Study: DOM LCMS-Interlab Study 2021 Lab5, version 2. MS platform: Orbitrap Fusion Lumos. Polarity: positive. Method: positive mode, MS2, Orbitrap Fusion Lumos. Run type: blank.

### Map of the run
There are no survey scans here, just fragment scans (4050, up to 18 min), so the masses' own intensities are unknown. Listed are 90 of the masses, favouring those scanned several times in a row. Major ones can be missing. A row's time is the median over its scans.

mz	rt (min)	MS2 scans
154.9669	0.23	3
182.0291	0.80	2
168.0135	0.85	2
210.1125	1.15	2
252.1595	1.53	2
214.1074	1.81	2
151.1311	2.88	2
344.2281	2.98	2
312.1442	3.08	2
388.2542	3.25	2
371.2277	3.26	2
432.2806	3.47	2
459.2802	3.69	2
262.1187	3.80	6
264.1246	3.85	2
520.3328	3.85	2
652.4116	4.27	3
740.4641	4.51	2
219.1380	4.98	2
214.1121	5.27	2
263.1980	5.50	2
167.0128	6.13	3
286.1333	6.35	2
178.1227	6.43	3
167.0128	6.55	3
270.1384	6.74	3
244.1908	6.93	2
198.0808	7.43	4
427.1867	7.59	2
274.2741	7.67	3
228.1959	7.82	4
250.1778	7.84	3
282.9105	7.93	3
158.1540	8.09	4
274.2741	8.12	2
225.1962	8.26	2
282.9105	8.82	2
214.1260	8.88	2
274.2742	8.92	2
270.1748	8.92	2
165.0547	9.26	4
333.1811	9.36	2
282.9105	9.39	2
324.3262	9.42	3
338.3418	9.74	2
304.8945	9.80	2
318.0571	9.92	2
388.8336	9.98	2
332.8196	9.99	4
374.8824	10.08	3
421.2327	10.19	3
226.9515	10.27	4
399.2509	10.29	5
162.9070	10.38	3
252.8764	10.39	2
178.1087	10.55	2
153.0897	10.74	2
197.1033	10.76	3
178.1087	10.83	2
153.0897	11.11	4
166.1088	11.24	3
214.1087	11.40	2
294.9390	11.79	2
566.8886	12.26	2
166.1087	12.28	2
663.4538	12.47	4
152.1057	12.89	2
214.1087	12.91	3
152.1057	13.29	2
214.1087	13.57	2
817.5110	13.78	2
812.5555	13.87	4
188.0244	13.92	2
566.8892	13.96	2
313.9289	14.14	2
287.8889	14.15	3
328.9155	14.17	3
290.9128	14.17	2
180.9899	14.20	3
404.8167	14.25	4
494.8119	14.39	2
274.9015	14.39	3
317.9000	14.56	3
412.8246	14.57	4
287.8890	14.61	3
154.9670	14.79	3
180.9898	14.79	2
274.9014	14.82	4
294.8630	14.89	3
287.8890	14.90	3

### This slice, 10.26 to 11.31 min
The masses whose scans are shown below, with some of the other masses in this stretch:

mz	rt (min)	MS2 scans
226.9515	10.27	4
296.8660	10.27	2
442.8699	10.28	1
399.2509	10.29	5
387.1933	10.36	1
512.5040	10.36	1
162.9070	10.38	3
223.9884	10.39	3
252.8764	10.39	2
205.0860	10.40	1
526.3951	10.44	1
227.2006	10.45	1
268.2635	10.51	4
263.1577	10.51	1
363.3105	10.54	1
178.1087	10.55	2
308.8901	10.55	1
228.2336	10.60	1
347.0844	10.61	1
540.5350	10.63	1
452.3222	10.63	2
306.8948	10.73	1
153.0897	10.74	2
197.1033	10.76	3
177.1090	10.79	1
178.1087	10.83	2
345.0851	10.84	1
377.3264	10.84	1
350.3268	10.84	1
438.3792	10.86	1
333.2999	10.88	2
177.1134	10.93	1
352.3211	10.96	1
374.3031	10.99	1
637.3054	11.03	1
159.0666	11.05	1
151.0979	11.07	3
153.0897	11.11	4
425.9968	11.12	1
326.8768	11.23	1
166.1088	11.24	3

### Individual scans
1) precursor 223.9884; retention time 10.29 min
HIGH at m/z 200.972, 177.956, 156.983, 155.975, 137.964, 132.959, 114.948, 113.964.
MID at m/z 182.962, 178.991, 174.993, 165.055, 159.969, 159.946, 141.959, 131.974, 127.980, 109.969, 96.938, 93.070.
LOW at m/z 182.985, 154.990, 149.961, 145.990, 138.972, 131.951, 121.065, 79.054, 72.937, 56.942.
Reads as inorganic or metal-containing ion.

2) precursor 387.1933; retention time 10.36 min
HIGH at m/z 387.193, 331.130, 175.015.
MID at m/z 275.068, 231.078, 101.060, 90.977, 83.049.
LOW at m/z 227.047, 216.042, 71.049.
Neutral losses: C4H8 to 331.130. Formula candidates: C19H32O6P+ 0.56; C24H28NaO3+ 0.08. Assuming C19H32O6P+: peaks explained: 331.130 C15H24O6P+, 275.068 C11H16O6P+, 231.078 C10H16O4P+, 175.015 C6H8O4P+, 101.060 C5H9O2+, 83.049 C5H7O+, 71.049 C4H7O+.

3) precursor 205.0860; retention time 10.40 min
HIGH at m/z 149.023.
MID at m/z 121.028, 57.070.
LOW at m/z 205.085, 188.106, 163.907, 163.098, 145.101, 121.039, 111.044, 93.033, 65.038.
Tentatively Monobutyl phthalate, CCCCOC(=O)c1ccccc1C(=O)O (C12H14O4, [M+H-H2O]+).
Candidates for C12H14O4 [M+H-H2O]+, with the chance of each: Monobutyl phthalate, CCCCOC(=O)c1ccccc1C(=O)O 69%; none of these 31%
Fragment ions: 205.085 C12H13O3+ (precursor); 149.023 C8H5O3+ (loss of C4H8); 121.028 C7H5O2+ (loss of C5H8O); 57.070 C4H9+

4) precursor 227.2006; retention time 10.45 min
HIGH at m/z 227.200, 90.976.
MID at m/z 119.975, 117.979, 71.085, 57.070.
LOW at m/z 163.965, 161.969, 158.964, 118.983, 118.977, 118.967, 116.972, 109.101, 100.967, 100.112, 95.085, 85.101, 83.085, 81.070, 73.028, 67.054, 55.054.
Tentative composition C14H27O2+. This ion alone may not settle the call.

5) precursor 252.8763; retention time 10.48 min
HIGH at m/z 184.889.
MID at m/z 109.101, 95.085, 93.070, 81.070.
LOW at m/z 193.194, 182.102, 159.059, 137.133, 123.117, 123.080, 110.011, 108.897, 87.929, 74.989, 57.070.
Not annotated.

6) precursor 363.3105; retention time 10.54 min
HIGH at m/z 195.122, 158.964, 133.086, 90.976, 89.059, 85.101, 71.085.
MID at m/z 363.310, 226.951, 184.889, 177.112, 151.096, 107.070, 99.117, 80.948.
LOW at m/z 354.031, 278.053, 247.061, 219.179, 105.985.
Tentatively 3,6,9,12-Tetraoxatetracosan-1-ol, CCCCCCCCCCCCOCCOCCOCCOCCO or a related isomer (C20H42O5, [M+H]+).
Fragment ions: 363.310 C20H43O5+ (precursor); 195.122 C8H19O5+; 151.096 C6H15O4+; 107.070 C4H11O3+; 99.117 C7H15+; 85.101 C6H13+; 71.085 C5H11+

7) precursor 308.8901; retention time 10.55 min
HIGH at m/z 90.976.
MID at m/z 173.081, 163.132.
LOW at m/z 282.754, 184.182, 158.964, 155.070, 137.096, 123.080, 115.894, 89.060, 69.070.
Unknown.

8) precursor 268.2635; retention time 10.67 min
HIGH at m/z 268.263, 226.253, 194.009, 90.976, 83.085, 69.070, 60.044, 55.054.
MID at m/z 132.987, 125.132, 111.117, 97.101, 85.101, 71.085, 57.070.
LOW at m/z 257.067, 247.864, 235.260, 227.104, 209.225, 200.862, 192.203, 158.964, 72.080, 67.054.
Tentative composition C17H34NO+.
Candidates for C17H33NO [M+H]+, with the chance of each: N-[(E)-pentadec-2-enyl]acetamide, CCCCCCCCCCCCC=CCNC(C)=O 20%; none of these 80%
Fragment ions: 268.263 C17H34NO+ (precursor); 226.253 C15H32N+ (loss of C2H2O); 209.225 C15H29+ (loss of C2H5NO); 125.132 C9H17+; 111.117 C8H15+; 97.101 C7H13+; 85.101 C6H13+; 83.085 C6H11+; 72.080 C4H10N+; 71.085 C5H11+; 69.070 C5H9+; 67.054 C5H7+; 60.044 C2H6NO+; 57.070 C4H9+; 55.054 C4H7+

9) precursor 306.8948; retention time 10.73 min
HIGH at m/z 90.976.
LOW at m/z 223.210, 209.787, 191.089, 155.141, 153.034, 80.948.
Reads as inorganic or metal-containing ion.

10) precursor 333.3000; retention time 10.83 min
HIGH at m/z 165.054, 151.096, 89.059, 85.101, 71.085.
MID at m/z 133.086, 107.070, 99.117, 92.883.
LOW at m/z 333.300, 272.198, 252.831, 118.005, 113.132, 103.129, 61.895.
Composition C19H41O4+; not identified further.
Fragment ions: 333.300 C19H41O4+ (precursor); 151.096 C6H15O4+; 113.132 C8H17+; 107.070 C4H11O3+; 99.117 C7H15+; 85.101 C6H13+; 71.085 C5H11+

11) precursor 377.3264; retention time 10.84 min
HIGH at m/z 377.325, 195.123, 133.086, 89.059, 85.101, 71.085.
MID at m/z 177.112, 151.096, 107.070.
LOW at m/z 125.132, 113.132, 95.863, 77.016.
Composition C21H45O5+; not identified further.
Fragment ions: 377.325 C21H45O5+ (precursor); 195.123 C8H19O5+; 151.096 C6H15O4+; 113.132 C8H17+; 107.070 C4H11O3+; 85.101 C6H13+; 71.085 C5H11+

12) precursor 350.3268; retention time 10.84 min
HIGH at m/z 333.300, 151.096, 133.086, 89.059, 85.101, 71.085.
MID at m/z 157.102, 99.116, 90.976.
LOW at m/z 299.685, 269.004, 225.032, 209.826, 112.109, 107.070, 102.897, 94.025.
Tentatively 2-[2-(2-tridecoxyethoxy)ethoxy]ethanol, CCCCCCCCCCCCCOCCOCCOCCO or a related isomer (C19H40O4, [M+NH4]+).
Fragment ions: 333.300 C19H41O4+ (loss of NH3); 151.096 C6H15O4+; 107.070 C4H11O3+; 99.116 C7H15+; 85.101 C6H13+; 71.085 C5H11+

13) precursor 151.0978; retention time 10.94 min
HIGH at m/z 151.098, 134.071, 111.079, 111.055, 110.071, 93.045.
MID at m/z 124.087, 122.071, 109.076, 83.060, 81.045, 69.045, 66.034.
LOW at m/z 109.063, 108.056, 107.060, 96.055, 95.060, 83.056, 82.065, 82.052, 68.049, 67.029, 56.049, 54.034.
Composition C7H11N4+; not identified further.
Fragment ions: 151.098 C7H11N4+ (precursor); 134.071 C7H8N3+ (loss of NH3); 124.087 C6H10N3+ (loss of HCN); 122.071 C6H8N3+ (loss of CH3N); 110.071 C5H8N3+ (loss of C2H3N); 109.076 C6H9N2+ (loss of CH2N2); 96.055 C4H6N3+ (loss of C3H5N); 93.045 C5H5N2+ (loss of C2H6N2); 83.060 C4H7N2+ (loss of C3H4N2); 81.045 C4H5N2+ (loss of C3H6N2); 69.045 C3H5N2+ (loss of C4H6N2); 68.049 C4H6N+ (loss of C3H5N3); 66.034 C4H4N+ (loss of C3H7N3)

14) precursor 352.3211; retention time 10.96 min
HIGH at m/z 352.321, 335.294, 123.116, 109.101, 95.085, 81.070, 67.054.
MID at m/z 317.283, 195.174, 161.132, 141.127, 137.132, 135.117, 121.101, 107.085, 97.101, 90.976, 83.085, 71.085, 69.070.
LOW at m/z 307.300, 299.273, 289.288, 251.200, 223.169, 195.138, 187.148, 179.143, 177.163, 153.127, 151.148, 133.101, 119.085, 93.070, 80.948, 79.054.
Tentatively the lipid FA 22:3 (C22H38O2, [M+NH4]+).
Fragment ions: 352.321 C22H42NO2+ (precursor); 335.294 C22H39O2+ (loss of NH3); 317.283 C22H37O+ (loss of H2O + NH3); 299.273 C22H35+ (loss of 2 H2O + NH3); 251.200 C16H27O2+; 195.174 C13H23O+; 179.143 C12H19O+; 161.132 C12H17+; 153.127 C10H17O+; 151.148 C11H19+; 141.127 C9H17O+; 137.132 C10H17+; 135.117 C10H15+; 133.101 C10H13+; 123.116 C9H15+; 121.101 C9H13+; 119.085 C9H11+; 109.101 C8H13+; 107.085 C8H11+; 97.101 C7H13+; 95.085 C7H11+; 93.070 C7H9+; 83.085 C6H11+; 81.070 C6H9+; 71.085 C5H11+; 69.070 C5H9+; 67.054 C5H7+

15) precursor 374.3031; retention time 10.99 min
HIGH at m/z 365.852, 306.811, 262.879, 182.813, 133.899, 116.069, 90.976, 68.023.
Composition C22H41NNaO2+; not identified further. This ion alone may not settle the call. Much of the strong signal is not assigned to this ion.

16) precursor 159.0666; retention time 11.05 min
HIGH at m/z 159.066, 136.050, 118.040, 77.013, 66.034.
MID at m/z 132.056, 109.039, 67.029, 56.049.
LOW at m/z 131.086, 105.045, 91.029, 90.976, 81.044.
C8H7N4+; most likely C8H6N4 as [M+H]+. No structure assigned.
Fragment ions: 159.066 C8H7N4+ (precursor); 132.056 C7H6N3+ (loss of HCN); 118.040 C6H4N3+ (loss of C2H3N); 91.029 C5H3N2+ (loss of C3H4N2); 77.013 C4HN2+ (loss of C4H6N2); 67.029 C3H3N2+ (loss of C5H4N2); 66.034 C4H4N+ (loss of C4H3N3)

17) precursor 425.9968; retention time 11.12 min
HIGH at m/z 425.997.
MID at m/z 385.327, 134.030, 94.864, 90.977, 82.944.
Reads as inorganic or metal-containing ion.

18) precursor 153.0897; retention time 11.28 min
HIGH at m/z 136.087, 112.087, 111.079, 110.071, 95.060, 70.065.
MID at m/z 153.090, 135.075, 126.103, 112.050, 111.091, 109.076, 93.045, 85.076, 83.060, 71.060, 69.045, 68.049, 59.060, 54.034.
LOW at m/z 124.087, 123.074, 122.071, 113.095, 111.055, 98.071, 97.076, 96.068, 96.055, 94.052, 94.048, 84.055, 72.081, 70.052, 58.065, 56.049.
Neutral losses: C2H2O to 111.079. Small ions: 136.087 C7H10N3+, 112.087 C5H10N3+, 112.050 C4H6N3O+, 111.091 C6H11N2+, 110.071 C5H8N3+, 109.076 C6H9N2+, 95.060 C5H7N2+, 93.045 C5H5N2+, 85.076 C4H9N2+, 83.060 C4H7N2+, 59.060 C2H7N2+.

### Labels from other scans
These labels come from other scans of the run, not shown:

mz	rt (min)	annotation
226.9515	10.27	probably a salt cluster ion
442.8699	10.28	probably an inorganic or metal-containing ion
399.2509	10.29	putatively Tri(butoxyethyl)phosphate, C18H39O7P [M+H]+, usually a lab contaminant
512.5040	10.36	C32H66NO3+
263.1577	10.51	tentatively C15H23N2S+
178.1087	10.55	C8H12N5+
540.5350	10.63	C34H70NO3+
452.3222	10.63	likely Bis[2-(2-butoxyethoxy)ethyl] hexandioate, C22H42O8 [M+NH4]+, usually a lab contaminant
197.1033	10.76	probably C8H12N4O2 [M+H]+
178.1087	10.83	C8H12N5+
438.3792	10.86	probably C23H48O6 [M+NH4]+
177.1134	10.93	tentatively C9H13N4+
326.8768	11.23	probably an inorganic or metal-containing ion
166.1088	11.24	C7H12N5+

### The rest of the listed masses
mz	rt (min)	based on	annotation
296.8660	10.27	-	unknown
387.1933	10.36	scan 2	unknown
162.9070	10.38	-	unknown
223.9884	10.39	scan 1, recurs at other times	probably an inorganic or metal-containing ion (perhaps background, or a peak's tail)
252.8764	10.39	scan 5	unknown
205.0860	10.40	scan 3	tentatively Monobutyl phthalate, C12H14O4 [M+H-H2O]+, usually a lab contaminant
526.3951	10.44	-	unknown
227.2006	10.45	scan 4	tentatively C14H27O2+
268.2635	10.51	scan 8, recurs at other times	tentatively C17H34NO+ (perhaps background, or a peak's tail)
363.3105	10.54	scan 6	tentatively 3,6,9,12-Tetraoxatetracosan-1-ol or an isomer, C20H42O5 [M+H]+, usually a lab contaminant
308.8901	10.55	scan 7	unknown
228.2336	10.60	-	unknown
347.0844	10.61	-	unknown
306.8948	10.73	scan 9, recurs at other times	probably an inorganic or metal-containing ion (perhaps background, or a peak's tail)
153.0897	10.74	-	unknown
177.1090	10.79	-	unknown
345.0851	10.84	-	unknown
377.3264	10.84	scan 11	C21H45O5+
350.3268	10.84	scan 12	tentatively 2-[2-(2-tridecoxyethoxy)ethoxy]ethanol or an isomer, C19H40O4 [M+NH4]+, usually a lab contaminant
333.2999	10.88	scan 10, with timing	probably [M+H]+ of the molecule that gives 350.3268 (tentatively 2-[2-(2-tridecoxyethoxy)ethoxy]ethanol or an isomer), usually a lab contaminant
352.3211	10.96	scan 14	tentatively FA 22:3, C22H38O2 [M+NH4]+
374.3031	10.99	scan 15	probably C22H41NNaO2+ (the spectrum may be mixed)
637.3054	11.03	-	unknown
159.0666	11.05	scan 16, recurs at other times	probably C8H6N4 [M+H]+ (perhaps background, or a peak's tail)
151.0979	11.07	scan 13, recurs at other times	C7H11N4+ (perhaps background, or a peak's tail)
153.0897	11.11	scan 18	unknown
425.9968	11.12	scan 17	probably an inorganic or metal-containing ion

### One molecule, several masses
- At 10.84 min, 2 masses probably come from one molecule, tentatively 2-[2-(2-tridecoxyethoxy)ethoxy]ethanol or an isomer (C19H40O4), usually a lab contaminant: 350.3268 [M+NH4]+ and 333.2999 [M+H]+.